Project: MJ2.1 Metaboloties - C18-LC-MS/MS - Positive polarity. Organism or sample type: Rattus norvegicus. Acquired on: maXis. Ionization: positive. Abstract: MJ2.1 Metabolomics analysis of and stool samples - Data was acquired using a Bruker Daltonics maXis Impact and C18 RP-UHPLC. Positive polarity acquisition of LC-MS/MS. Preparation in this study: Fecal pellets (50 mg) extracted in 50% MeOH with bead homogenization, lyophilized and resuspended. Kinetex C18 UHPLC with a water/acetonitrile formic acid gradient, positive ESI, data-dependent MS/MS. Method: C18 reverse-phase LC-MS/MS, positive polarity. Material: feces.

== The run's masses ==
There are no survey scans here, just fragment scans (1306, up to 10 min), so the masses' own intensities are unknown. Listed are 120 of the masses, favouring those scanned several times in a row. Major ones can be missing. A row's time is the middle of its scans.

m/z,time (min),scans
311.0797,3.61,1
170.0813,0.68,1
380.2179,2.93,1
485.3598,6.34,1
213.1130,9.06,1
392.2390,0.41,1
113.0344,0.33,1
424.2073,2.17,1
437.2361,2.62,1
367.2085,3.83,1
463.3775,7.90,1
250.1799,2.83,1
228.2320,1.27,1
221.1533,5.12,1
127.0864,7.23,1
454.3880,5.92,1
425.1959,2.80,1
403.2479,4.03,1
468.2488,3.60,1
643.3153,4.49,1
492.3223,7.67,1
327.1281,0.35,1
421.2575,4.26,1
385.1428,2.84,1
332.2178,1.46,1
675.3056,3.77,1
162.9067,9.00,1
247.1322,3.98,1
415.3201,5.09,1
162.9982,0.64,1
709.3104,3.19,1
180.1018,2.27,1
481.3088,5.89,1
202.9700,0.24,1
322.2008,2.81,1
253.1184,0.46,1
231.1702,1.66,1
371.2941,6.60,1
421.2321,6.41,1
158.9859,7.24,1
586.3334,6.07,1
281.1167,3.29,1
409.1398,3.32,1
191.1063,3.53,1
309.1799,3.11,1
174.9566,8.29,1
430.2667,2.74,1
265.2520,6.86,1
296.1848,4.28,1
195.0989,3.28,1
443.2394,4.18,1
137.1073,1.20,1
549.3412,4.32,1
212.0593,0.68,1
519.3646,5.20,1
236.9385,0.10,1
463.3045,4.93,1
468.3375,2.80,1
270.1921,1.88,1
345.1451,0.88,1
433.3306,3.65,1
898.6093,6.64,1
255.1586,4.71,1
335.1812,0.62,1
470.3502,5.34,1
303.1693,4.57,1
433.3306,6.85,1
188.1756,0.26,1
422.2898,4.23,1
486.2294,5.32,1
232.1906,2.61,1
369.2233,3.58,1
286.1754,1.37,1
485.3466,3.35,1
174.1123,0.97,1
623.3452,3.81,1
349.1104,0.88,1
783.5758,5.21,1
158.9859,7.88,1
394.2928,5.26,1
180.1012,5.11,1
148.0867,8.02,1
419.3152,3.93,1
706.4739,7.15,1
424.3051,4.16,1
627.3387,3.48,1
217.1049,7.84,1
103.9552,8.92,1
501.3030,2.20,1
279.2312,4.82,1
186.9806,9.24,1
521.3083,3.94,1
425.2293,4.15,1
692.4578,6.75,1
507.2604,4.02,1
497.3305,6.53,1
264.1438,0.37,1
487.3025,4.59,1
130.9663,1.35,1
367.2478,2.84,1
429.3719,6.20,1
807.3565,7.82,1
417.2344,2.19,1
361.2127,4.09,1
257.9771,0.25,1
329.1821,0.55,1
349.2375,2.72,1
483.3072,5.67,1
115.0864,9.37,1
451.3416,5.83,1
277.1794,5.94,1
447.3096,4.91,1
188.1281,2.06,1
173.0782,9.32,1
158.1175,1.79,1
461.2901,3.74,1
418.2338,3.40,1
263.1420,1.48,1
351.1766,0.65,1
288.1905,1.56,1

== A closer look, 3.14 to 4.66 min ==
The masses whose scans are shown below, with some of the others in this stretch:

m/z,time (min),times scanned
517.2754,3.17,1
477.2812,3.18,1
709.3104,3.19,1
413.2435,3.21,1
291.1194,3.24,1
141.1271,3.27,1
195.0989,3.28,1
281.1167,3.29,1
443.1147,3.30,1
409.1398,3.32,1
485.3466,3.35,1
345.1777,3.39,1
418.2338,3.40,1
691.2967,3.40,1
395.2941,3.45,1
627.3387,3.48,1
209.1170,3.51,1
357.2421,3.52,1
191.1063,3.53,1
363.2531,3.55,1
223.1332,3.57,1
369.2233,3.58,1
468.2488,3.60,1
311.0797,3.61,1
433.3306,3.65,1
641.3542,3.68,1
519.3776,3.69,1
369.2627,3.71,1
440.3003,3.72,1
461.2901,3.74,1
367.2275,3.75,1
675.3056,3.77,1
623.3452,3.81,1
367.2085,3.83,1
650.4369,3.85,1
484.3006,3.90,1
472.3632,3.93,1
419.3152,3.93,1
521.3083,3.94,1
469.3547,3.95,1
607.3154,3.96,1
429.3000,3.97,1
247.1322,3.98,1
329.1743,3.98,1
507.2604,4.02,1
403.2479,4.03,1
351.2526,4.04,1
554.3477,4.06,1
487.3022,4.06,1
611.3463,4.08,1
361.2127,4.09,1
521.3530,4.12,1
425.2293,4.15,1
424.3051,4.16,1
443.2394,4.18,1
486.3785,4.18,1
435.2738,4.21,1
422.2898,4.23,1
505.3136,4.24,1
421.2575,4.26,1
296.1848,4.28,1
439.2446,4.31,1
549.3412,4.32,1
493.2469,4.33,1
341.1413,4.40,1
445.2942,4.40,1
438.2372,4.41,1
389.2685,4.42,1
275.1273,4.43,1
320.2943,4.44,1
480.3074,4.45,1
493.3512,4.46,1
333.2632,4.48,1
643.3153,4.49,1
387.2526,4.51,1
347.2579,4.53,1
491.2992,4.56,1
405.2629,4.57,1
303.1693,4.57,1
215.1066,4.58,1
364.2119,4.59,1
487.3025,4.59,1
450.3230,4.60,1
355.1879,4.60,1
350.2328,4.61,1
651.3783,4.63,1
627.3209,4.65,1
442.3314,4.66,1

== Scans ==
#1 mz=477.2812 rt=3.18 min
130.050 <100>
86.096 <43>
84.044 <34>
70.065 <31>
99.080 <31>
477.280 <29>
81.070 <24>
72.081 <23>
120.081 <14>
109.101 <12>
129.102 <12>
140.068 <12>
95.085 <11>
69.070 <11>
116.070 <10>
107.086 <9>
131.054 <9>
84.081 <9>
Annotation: Low-mass fragments fit 130.050 C5H8NO3+, 129.102 C6H13N2O+, 120.081 C8H10N+, 116.070 C5H10NO2+, 109.101 C8H13+, 107.086 C8H11+, 99.080 C6H11O+, 95.085 C7H11+, 86.096 C5H12N+, 84.081 C5H10N+, 84.044 C4H6NO+, 81.070 C6H9+, 72.081 C4H10N+, 70.065 C4H8N+, 69.070 C5H9+. Possible markers: 86.096 (leucine or isoleucine immonium), 84.044 (glutamate or glutamine fragment), 70.065 (proline immonium). No formula scored well. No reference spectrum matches.

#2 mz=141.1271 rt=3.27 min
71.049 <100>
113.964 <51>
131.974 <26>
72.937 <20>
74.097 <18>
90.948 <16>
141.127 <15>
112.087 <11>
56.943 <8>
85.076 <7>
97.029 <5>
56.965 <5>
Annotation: C9H17O+; most likely C9H16O as [M+H]+. No structure assigned.

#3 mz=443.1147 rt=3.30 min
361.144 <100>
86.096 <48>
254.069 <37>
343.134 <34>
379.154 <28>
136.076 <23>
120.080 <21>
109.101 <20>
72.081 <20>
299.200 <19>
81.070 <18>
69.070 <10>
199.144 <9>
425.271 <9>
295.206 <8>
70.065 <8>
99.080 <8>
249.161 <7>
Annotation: Low-mass fragments fit 136.076 C8H10NO+, 120.080 C8H10N+, 109.101 C8H13+, 99.080 C6H11O+, 86.096 C5H12N+, 81.070 C6H9+, 72.081 C4H10N+, 70.065 C4H8N+, 69.070 C5H9+. Possible markers: 136.076 (tyrosine immonium), 120.080 (phenylalanine immonium), 86.096 (leucine or isoleucine immonium). Ranked ion formulas (unconfirmed): C15H27N2O9S2+, score 0.30. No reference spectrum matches.

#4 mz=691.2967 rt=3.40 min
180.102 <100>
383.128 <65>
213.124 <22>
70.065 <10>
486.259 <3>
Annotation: Low-mass fragments fit 70.065 C4H8N+. Ranked ion formulas (unconfirmed): C37H47N4O5S2+, score 0.28. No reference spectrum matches.

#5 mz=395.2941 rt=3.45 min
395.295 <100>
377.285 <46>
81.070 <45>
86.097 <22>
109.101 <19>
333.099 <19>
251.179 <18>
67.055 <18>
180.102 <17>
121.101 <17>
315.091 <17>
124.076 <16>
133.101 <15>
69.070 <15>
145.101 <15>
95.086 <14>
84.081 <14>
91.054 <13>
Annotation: Neutral losses: H2O to 377.285. Low-mass fragments fit 145.101 C11H13+, 133.101 C10H13+, 124.076 C7H10NO+, 121.101 C9H13+, 109.101 C8H13+, 95.086 C7H11+, 91.054 C7H7+, 86.097 C5H12N+, 84.081 C5H10N+, 81.070 C6H9+, 69.070 C5H9+, 67.055 C5H7+. Possible markers: 91.054 (benzyl or tropylium), 86.097 (leucine or isoleucine immonium), 84.081 (lysine or pipecolate immonium). No formula scored well. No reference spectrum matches.

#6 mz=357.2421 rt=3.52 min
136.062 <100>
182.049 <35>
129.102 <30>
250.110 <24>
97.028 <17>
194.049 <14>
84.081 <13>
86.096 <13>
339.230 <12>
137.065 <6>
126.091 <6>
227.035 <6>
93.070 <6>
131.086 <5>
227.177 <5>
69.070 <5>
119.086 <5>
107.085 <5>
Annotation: Low-mass fragments fit 136.062 C5H6N5+, 131.086 C10H11+, 129.102 C6H13N2O+, 126.091 C7H12NO+, 97.028 C5H5O2+, 93.070 C7H9+, 86.096 C5H12N+, 84.081 C5H10N+. Possible markers: 136.062 (protonated adenine). No formula scored well. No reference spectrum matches.

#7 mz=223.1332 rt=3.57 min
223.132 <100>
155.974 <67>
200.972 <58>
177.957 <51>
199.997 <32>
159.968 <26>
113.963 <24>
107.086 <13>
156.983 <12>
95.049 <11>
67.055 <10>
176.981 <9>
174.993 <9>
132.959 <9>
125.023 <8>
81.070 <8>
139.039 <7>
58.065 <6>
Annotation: Low-mass fragments fit 139.039 C7H7O3+, 125.023 C6H5O3+, 107.086 C8H11+, 95.049 C6H7O+, 81.070 C6H9+, 67.055 C5H7+, 58.065 C3H8N+. No formula scored well. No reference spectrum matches.

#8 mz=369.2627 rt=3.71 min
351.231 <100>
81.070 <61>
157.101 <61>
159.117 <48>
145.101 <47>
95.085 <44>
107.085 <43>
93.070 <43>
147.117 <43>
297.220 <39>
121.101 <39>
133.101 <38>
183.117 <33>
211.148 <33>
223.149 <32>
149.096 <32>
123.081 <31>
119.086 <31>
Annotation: C21H37O5+; most likely C21H36O5 as [M+H]+. No structure assigned. (p = 0.92).
Peaks:
- 297.220 C21H29O+
- 183.117 C14H15+
- 159.117 C12H15+
- 157.101 C12H13+
- 149.096 C10H13O+
- 147.117 C11H15+
- 145.101 C11H13+
- 133.101 C10H13+
- 123.081 C8H11O+
- 121.101 C9H13+
- 119.086 C9H11+
- 107.085 C8H11+
- 95.085 C7H11+
- 93.070 C7H9+
- 81.070 C6H9+
Ranked candidates for C21H36O5 [M+H]+:
- Beta-Cortol, CC12CCC(O)CC1CCC1C2C(O)CC2(C)C1CCC2(O)C(O)CO, p=0.28
- not listed, p=0.72

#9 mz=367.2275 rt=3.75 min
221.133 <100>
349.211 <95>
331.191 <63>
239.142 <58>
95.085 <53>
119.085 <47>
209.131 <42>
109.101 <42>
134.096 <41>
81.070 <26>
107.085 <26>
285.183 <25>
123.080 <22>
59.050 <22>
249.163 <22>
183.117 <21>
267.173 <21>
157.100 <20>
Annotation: Tentative composition C24H31O3+. (p = 0.60).
Peaks:
- 221.133 C17H17+
- 183.117 C14H15+
- 157.100 C12H13+
- 123.080 C8H11O+
- 119.085 C9H11+
- 109.101 C8H13+
- 107.085 C8H11+
- 95.085 C7H11+
- 81.070 C6H9+
- 59.050 C3H7O+

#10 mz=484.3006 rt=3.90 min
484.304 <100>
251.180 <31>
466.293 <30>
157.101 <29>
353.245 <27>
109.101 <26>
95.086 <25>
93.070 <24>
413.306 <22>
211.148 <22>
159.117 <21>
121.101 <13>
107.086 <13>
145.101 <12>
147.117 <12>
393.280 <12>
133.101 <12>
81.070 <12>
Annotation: Ranked ion formulas (unconfirmed): C24H42N3O7+, score 0.74. If right, neutral C24H41N3O7, [M+H]+. If C24H42N3O7+: fragment formulas: 466.293 C24H40N3O6+, 251.180 C19H23+, 211.148 C16H19+, 159.117 C12H15+, 157.101 C12H13+, 147.117 C11H15+, 145.101 C11H13+, 133.101 C10H13+, 121.101 C9H13+, 109.101 C8H13+, 107.086 C8H11+, 95.086 C7H11+, 93.070 C7H9+, 81.070 C6H9+. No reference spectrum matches.

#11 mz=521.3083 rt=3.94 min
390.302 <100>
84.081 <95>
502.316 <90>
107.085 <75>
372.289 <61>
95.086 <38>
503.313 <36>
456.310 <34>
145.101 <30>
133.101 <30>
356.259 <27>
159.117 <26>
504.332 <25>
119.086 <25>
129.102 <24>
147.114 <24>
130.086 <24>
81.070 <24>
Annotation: Low-mass fragments fit 159.117 C12H15+, 145.101 C11H13+, 133.101 C10H13+, 129.102 C6H13N2O+, 119.086 C9H11+, 107.085 C8H11+, 95.086 C7H11+, 84.081 C5H10N+, 81.070 C6H9+. Possible markers: 84.081 (lysine or pipecolate immonium). No formula scored well. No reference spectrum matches.

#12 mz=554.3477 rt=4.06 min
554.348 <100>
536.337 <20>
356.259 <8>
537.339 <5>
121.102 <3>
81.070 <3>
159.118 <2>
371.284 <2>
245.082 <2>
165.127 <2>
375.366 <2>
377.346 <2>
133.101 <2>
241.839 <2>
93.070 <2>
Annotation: Tentative composition C33H48NO6+. (p = 0.51).
Peaks:
- 554.348 C33H48NO6+ (precursor)
- 536.337 C33H46NO5+ (H2O lost)
- 356.259 C23H34NO2+
- 245.082 C14H13O4+
- 165.127 C11H17O+
- 133.101 C10H13+
- 121.102 C9H13+
- 93.070 C7H9+
- 81.070 C6H9+
Ranked candidates for C33H47NO6 [M+H]+:
- COC1=C(C)C(=O)OC1=C1OC2=CCC3CCC4CCC(C2C1C)N3C4C(O)C1CC(CCC(C)C)CC2OC21 (in silico), p=0.04
- COC1=C(C)C(=O)OC1=C1OC2=CCC3CCC(O)(C4CCCC(C5CCCC5)C4)C4CCCC(C2C1C)[N+]34[O-] (in silico), p=0.03
- COC1=C(C)C(=O)OC1=C1OC2=CCC3CCC4CCC(C2C1C)[N+]3([O-])C4C(O)C1CCCC(C2CCCC2)C1 (in silico), p=0.03
- not listed, p=0.90

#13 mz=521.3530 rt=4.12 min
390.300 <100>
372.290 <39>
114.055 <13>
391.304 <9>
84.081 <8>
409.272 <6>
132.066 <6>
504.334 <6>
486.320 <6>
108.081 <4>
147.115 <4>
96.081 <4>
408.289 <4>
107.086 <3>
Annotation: Low-mass fragments fit 132.066 C5H10NO3+, 114.055 C5H8NO2+, 84.081 C5H10N+. No formula scored well. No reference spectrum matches.

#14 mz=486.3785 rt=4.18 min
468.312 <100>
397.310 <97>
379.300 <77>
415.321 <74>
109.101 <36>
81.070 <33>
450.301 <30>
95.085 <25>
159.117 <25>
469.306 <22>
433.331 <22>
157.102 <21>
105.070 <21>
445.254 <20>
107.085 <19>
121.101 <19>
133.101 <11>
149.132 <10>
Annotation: C27H52NO6+; most likely C27H48O6 as [M+NH4]+. No structure assigned. (p = 0.93). Likely class: Steroids and steroid derivatives.
Peaks:
- 433.331 C27H45O4+ (2 H2O + NH3 lost)
- 415.321 C27H43O3+
- 397.310 C27H41O2+
- 159.117 C12H15+
- 157.102 C12H13+
- 149.132 C11H17+
- 133.101 C10H13+
- 121.101 C9H13+
- 109.101 C8H13+
- 107.085 C8H11+
- 105.070 C8H9+
- 95.085 C7H11+
- 81.070 C6H9+

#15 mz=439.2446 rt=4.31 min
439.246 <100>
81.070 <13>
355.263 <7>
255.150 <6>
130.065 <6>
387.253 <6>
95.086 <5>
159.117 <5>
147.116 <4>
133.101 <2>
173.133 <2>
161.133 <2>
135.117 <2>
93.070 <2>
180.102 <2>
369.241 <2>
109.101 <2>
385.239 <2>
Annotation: Tentative composition C25H36NaO5+. This ion alone may not settle the call. (p = 0.87).
Peaks:
- 439.246 C25H36NaO5+ (precursor)
- 387.253 C24H35O4+ (CHNaO lost)
- 369.241 C22H34NaO3+ (C3H2O2 lost)
- 355.263 C24H35O2+ (CHNaO3 lost)
- 173.133 C13H17+
- 161.133 C12H17+
- 159.117 C12H15+
- 147.116 C11H15+
- 135.117 C10H15+
- 133.101 C10H13+
- 109.101 C8H13+
- 95.086 C7H11+
- 93.070 C7H9+
- 81.070 C6H9+

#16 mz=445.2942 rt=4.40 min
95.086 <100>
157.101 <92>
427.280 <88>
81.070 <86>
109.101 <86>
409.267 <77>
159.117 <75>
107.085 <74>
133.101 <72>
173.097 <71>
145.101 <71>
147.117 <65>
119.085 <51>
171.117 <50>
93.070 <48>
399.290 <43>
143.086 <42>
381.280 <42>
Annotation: Composition C27H41O5+; not identified further. (p = 0.99).
Peaks:
- 399.290 C26H39O3+ (CH2O2 lost)
- 381.280 C26H37O2+ (CH2O2 + H2O lost)
- 173.097 C12H13O+
- 171.117 C13H15+
- 159.117 C12H15+
- 157.101 C12H13+
- 147.117 C11H15+
- 145.101 C11H13+
- 143.086 C11H11+
- 133.101 C10H13+
- 119.085 C9H11+
- 109.101 C8H13+
- 107.085 C8H11+
- 95.086 C7H11+
- 93.070 C7H9+
- 81.070 C6H9+

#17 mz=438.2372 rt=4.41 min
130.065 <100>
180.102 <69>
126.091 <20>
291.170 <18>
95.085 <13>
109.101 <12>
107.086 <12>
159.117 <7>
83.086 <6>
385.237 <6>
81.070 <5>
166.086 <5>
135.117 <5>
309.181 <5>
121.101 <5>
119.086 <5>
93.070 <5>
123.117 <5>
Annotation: Tentative composition C25H32N3O4+. (p = 0.66).
Peaks:
- 309.181 C16H25N2O4+
- 291.170 C16H23N2O3+
- 180.102 C10H14NO2+
- 166.086 C9H12NO2+
- 159.117 C12H15+
- 135.117 C10H15+
- 130.065 C9H8N+
- 126.091 C7H12NO+
- 123.117 C9H15+
- 121.101 C9H13+
- 119.086 C9H11+
- 109.101 C8H13+
- 107.086 C8H11+
- 95.085 C7H11+
- 93.070 C7H9+
- 83.086 C6H11+
- 81.070 C6H9+

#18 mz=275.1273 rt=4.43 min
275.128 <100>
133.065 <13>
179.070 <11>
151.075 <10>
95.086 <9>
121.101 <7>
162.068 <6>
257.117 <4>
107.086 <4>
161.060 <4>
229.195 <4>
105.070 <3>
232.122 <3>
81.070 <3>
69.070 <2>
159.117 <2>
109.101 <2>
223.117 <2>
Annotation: Composition C16H19O4+; not identified further. (p = 1.00).
Peaks:
- 275.128 C16H19O4+ (precursor)
- 257.117 C16H17O3+ (H2O lost)
- 179.070 C10H11O3+ (C6H8O lost)
- 162.068 C10H10O2+•
- 161.060 C10H9O2+
- 159.117 C12H15+
- 151.075 C9H11O2+
- 133.065 C9H9O+
- 121.101 C9H13+
- 109.101 C8H13+
- 107.086 C8H11+
- 105.070 C8H9+
- 95.086 C7H11+
- 81.070 C6H9+
- 69.070 C5H9+

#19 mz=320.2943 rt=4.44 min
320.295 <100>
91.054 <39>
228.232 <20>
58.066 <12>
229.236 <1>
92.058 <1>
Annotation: C21H38NO+; most likely C21H38NO as [M]+. No structure assigned. (p = 0.95). Likely class: Benzene and substituted derivatives.
Peaks:
- 320.295 C21H38NO+ (precursor)
- 228.232 C14H30NO+ (C7H8 lost)
- 91.054 C7H7+
- 58.066 C3H8N+
Ranked candidates for C21H38NO [M]+:
- benzyl-(12-hydroxydodecyl)-dimethylazanium, C[N+](C)(CCCCCCCCCCCCO)Cc1ccccc1, p=0.48
- benzyl-(2-hydroxydodecyl)-dimethylazanium, CCCCCCCCCCC(O)C[N+](C)(C)Cc1ccccc1, p=0.12
- benzyl-(11-hydroxydodecyl)-dimethylazanium, CC(O)CCCCCCCCCC[N+](C)(C)Cc1ccccc1, p=0.10
- not listed, p=0.30

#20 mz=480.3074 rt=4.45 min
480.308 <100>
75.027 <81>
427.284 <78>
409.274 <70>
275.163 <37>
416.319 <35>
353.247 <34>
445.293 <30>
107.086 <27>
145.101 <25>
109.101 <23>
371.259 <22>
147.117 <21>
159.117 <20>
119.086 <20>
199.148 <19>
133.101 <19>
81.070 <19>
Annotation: Low-mass fragments fit 159.117 C12H15+, 147.117 C11H15+, 145.101 C11H13+, 133.101 C10H13+, 119.086 C9H11+, 109.101 C8H13+, 107.086 C8H11+, 81.070 C6H9+. No formula scored well. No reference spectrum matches.

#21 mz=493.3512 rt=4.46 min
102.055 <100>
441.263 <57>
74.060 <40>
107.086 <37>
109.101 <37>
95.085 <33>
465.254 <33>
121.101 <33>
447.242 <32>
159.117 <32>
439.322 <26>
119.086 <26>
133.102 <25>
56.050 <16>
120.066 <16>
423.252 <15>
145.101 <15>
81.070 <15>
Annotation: Low-mass fragments fit 159.117 C12H15+, 145.101 C11H13+, 133.102 C10H13+, 121.101 C9H13+, 120.066 C4H10NO3+, 119.086 C9H11+, 109.101 C8H13+, 107.086 C8H11+, 102.055 C4H8NO2+, 95.085 C7H11+, 81.070 C6H9+, 74.060 C3H8NO+, 56.050 C3H6N+. No formula scored well. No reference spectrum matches.

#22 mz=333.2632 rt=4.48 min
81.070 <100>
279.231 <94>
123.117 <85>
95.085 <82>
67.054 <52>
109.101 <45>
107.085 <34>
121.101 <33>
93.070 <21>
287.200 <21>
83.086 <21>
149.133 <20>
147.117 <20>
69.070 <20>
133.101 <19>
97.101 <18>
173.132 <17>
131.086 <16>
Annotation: C18H37O5+; most likely C18H36O5 as [M+H]+. No structure assigned. (p = 0.96). Likely class: Fatty Acyls.
Peaks:
- 279.231 C18H31O2+ (3 H2O lost)
- 173.132 C13H17+
- 149.133 C11H17+
- 147.117 C11H15+
- 133.101 C10H13+
- 131.086 C10H11+
- 123.117 C9H15+
- 121.101 C9H13+
- 109.101 C8H13+
- 107.085 C8H11+
- 97.101 C7H13+
- 95.085 C7H11+
- 93.070 C7H9+
- 83.086 C6H11+
- 81.070 C6H9+
- 69.070 C5H9+
- 67.054 C5H7+

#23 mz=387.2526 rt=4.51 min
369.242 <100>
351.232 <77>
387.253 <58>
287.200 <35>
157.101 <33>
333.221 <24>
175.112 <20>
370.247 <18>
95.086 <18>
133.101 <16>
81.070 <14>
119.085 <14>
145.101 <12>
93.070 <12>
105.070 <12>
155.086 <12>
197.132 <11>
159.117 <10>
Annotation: Composition C24H35O4+; not identified further. (p = 1.00). Likely class: Steroids and steroid derivatives.
Peaks:
- 387.253 C24H35O4+ (precursor)
- 369.242 C24H33O3+ (H2O lost)
- 351.232 C24H31O2+ (2 H2O lost)
- 333.221 C24H29O+ (3 H2O lost)
- 287.200 C19H27O2+
- 197.132 C15H17+
- 175.112 C12H15O+
- 159.117 C12H15+
- 157.101 C12H13+
- 155.086 C12H11+
- 145.101 C11H13+
- 133.101 C10H13+
- 119.085 C9H11+
- 105.070 C8H9+
- 95.086 C7H11+
- 93.070 C7H9+
- 81.070 C6H9+

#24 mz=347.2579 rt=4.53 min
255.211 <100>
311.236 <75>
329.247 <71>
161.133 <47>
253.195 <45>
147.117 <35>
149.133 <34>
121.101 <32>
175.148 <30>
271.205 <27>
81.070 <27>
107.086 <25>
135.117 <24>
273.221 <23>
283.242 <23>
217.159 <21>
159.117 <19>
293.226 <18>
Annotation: Composition C22H35O3+; not identified further. (p = 1.00). Likely class: Steroids and steroid derivatives.
Peaks:
- 329.247 C22H33O2+ (H2O lost)
- 311.236 C22H31O+ (2 H2O lost)
- 293.226 C22H29+ (3 H2O lost)
- 283.242 C21H31+ (CH2O2 + H2O lost)
- 273.221 C19H29O+ (C3H6O2 lost)
- 271.205 C19H27O+ (C3H8O2 lost)
- 255.211 C19H27+ (C3H8O3 lost)
- 253.195 C19H25+
- 217.159 C15H21O+
- 175.148 C13H19+
- 161.133 C12H17+
- 159.117 C12H15+
- 149.133 C11H17+
- 147.117 C11H15+
- 135.117 C10H15+
- 121.101 C9H13+
- 107.086 C8H11+
- 81.070 C6H9+
Ranked candidates:
- CC1C(=O)OC2CC3C4CCC5CC(O)CCC5(C)C4CCC3(C)C21 as [M+H]+, p=0.13
- Dinordeoxycholic acid, CC(C(=O)O)C1CCC2C3CCC4CC(O)CCC4(C)C3CC(O)C12C as [M+H-H2O]+, p=0.06
- Bis-nor-chenodeoxycholic-acid, CC(C(=O)O)C1CCC2C3C(O)CC4CC(O)CCC4(C)C3CCC12C as [M+H-H2O]+, p=0.04
- not listed, p=0.77

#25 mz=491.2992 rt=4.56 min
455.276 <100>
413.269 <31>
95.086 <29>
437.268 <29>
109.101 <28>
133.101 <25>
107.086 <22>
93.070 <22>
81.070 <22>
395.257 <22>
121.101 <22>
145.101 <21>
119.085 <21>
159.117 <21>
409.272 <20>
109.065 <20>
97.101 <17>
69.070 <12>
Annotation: Tentative composition C28H43O7+. (p = 0.53).
Peaks:
- 437.268 C28H37O4+ (3 H2O lost)
- 413.269 C26H37O4+ (C2H6O3 lost)
- 409.272 C27H37O3+
- 395.257 C26H35O3+
- 159.117 C12H15+
- 145.101 C11H13+
- 133.101 C10H13+
- 121.101 C9H13+
- 119.085 C9H11+
- 109.101 C8H13+
- 109.065 C7H9O+
- 107.086 C8H11+
- 97.101 C7H13+
- 95.086 C7H11+
- 93.070 C7H9+
- 81.070 C6H9+
- 69.070 C5H9+

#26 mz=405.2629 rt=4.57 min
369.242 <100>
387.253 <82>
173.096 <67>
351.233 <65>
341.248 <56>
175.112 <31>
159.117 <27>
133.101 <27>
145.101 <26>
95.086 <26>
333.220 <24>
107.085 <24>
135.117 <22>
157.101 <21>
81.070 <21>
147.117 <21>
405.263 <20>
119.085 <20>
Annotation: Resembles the [M+H]+ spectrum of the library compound (CC(CCC(=O)O)C1CCC2C3C(=O)C(O)C4CC(O)CCC4(C)C3CCC12C, m/z 407.2792); the precursor differs by -H2. Formula C24H36O5, [M+H]+. The formula is firmer than the structure.
Peaks:
- 405.263 C24H37O5+ (precursor)
- 387.253 C24H35O4+ (H2O lost)
- 369.242 C24H33O3+ (2 H2O lost)
- 351.233 C24H31O2+ (3 H2O lost)
- 341.248 C23H33O2+ (CH2O2 + H2O lost)
- 175.112 C12H15O+
- 173.096 C12H13O+
- 159.117 C12H15+
- 157.101 C12H13+
- 147.117 C11H15+
- 145.101 C11H13+
- 135.117 C10H15+
- 133.101 C10H13+
- 119.085 C9H11+
- 107.085 C8H11+
- 95.086 C7H11+
- 81.070 C6H9+

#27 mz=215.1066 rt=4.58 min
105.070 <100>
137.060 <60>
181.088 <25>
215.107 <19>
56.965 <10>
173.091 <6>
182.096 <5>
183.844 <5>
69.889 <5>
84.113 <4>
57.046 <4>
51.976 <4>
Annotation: Tentative composition C14H15O2+. This spectrum alone may not be enough to confirm it. (p = 0.78).
Peaks:
- 215.107 C14H15O2+ (precursor)
- 137.060 C8H9O2+ (C6H6 lost)
- 105.070 C8H9+
Ranked candidates for C14H14O2 [M+H]+:
- Phenylethyl resorcinol, CC(c1ccccc1)c1ccc(O)cc1O, p=0.29
- Dihydropinosylvin, Oc1cc(O)cc(CCc2ccccc2)c1, p=0.11
- 2-(1-phenylethyl)benzene-1,3-diol, CC(c1ccccc1)c1c(O)cccc1O, p=0.04
- not listed, p=0.56

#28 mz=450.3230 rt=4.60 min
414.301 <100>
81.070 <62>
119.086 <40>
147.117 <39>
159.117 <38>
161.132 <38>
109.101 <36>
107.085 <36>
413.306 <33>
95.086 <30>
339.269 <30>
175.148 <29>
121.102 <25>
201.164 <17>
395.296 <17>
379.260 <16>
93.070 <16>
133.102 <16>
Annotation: [M+H]+ of C26H43NO5. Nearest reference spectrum Glycoursodeoxycholic acid, CC(CCC(=O)NCC(=O)O)C1CCC2C3C(O)CC4CC(O)CCC4(C)C3CCC12C; the fit is partial, so an isomer is as likely. The spectrum does not separate it from glycodeoxycholic acid (CC(CCC(=O)NCC(=O)O)C1CCC2C3CCC4CC(O)CCC4(C)C3CC(O)C12C). Belongs to Lipids and lipid-like molecules > Steroids and steroid derivatives.
Peaks:
- 414.301 C26H40NO3+ (2 H2O lost)
- 339.269 C24H35O+
- 201.164 C15H21+
- 175.148 C13H19+
- 161.132 C12H17+
- 159.117 C12H15+
- 147.117 C11H15+
- 133.102 C10H13+
- 121.102 C9H13+
- 119.086 C9H11+
- 109.101 C8H13+
- 107.085 C8H11+
- 95.086 C7H11+
- 93.070 C7H9+
- 81.070 C6H9+

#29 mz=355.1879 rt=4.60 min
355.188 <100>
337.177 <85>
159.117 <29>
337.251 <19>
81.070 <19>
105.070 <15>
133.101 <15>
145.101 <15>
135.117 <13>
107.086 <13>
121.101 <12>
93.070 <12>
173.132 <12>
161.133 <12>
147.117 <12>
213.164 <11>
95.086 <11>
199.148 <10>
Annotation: C20H28NaO4+; most likely C20H28O4 as [M+Na]+. No structure assigned. (p = 0.94).
Peaks:
- 355.188 C20H28NaO4+ (precursor)
- 337.177 C20H26NaO3+ (H2O lost)
- 213.164 C16H21+
- 199.148 C15H19+
- 173.132 C13H17+
- 161.133 C12H17+
- 159.117 C12H15+
- 147.117 C11H15+
- 145.101 C11H13+
- 135.117 C10H15+
- 133.101 C10H13+
- 121.101 C9H13+
- 107.086 C8H11+
- 105.070 C8H9+
- 95.086 C7H11+
- 93.070 C7H9+
- 81.070 C6H9+

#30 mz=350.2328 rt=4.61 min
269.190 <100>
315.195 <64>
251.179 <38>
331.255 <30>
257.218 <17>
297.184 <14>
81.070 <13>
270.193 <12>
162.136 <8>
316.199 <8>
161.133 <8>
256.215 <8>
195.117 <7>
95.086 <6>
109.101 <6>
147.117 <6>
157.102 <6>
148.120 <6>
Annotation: Elutes with scan 29, and together they fit one molecule, C20H28O4, as [M+Na]+ there and [M+NH4]+ here. That would make the ion C20H32NO4+.
Peaks:
- 315.195 C20H27O3+ (H2O + NH3 lost)
- 297.184 C20H25O2+ (2 H2O + NH3 lost)
- 269.190 C19H25O+
- 251.179 C19H23+
- 161.133 C12H17+
- 157.102 C12H13+
- 147.117 C11H15+
- 109.101 C8H13+
- 95.086 C7H11+
- 81.070 C6H9+

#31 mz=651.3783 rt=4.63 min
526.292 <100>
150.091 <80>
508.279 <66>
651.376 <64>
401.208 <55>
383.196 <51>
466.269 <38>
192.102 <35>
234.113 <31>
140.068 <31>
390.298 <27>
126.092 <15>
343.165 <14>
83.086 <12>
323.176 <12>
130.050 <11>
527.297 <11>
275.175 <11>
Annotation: Low-mass fragments fit 150.091 C9H12NO+, 130.050 C5H8NO3+, 126.092 C7H12NO+, 83.086 C6H11+. No formula scored well. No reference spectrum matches.

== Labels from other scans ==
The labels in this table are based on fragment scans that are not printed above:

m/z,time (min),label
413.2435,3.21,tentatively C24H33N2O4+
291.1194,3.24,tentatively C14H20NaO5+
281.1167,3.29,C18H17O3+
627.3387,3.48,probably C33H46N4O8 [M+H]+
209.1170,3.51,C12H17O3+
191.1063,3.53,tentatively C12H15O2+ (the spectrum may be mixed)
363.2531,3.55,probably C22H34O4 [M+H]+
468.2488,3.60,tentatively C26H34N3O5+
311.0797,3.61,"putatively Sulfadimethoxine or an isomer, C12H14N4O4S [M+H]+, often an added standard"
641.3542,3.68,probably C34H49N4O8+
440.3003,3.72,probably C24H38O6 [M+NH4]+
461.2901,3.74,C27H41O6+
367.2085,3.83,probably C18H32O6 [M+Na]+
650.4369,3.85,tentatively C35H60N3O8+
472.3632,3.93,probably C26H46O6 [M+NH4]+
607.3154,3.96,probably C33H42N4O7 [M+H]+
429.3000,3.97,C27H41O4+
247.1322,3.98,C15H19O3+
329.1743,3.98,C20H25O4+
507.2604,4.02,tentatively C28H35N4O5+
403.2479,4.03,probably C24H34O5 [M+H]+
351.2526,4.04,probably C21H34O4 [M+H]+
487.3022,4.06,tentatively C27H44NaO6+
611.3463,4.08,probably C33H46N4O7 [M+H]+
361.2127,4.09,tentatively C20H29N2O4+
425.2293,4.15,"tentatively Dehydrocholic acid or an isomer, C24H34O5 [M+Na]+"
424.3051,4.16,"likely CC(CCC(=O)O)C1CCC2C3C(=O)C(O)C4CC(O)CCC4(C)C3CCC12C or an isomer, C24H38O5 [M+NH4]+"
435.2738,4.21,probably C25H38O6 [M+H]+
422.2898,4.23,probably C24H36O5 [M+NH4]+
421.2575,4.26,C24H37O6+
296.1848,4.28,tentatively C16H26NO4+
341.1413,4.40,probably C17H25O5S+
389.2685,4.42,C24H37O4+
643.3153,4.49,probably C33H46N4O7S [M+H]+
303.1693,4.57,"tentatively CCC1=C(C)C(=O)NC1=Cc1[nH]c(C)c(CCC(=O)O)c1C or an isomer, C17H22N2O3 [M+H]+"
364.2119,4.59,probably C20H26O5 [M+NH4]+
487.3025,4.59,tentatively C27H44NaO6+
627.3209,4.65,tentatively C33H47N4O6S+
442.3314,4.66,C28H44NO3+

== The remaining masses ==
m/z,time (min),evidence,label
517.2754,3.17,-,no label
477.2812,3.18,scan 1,no label
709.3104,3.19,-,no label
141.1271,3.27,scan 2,probably C9H16O [M+H]+
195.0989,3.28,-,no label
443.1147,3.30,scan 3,no label
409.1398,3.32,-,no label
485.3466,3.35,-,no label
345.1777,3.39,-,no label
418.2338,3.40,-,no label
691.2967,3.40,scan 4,no label
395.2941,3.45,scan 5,no label
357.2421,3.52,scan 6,no label
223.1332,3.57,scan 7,no label
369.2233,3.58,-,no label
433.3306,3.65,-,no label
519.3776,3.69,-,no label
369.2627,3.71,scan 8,probably C21H36O5 [M+H]+
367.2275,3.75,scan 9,tentatively C24H31O3+
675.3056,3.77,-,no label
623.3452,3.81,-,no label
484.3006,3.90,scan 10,no label
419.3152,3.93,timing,probably [M+H-2H2O]+ of the molecule that gives 472.3632 (C26H46O6)
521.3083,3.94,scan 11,no label
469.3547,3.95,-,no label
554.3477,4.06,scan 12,tentatively C33H48NO6+
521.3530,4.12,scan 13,no label
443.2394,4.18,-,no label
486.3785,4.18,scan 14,probably C27H48O6 [M+NH4]+
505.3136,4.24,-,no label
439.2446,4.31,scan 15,tentatively C25H36NaO5+
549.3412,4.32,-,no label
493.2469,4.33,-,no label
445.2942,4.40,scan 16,C27H41O5+
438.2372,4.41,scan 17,tentatively C25H32N3O4+
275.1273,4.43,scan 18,C16H19O4+
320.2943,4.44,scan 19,probably C21H38NO [M]+
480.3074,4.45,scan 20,no label
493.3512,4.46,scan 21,no label
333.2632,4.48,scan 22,probably C18H36O5 [M+H]+
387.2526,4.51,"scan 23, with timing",probably [M+H-H2O]+ of the molecule that gives 405.2629 (C24H36O5)
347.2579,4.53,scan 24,C22H35O3+
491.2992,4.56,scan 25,tentatively C28H43O7+
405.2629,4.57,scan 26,probably C24H36O5 [M+H]+
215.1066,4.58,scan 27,tentatively C14H15O2+
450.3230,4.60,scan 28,"tentatively Glycoursodeoxycholic acid or an isomer, C26H43NO5 [M+H]+"
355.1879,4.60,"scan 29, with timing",probably [M+Na]+ of the molecule that gives 350.2328 (C20H28O4)
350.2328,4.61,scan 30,probably C20H28O4 [M+NH4]+
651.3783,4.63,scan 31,no label

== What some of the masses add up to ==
- At 3.93 min, 2 masses probably come from one molecule, C26H46O6: 472.3632 [M+NH4]+ and 419.3152 [M+H-2H2O]+.
- At 4.57 min, 2 masses probably come from one molecule, C24H36O5: 405.2629 [M+H]+ and 387.2526 [M+H-H2O]+.
- At 4.61 min, 2 masses probably come from one molecule, C20H28O4: 350.2328 [M+NH4]+ and 355.1879 [M+Na]+.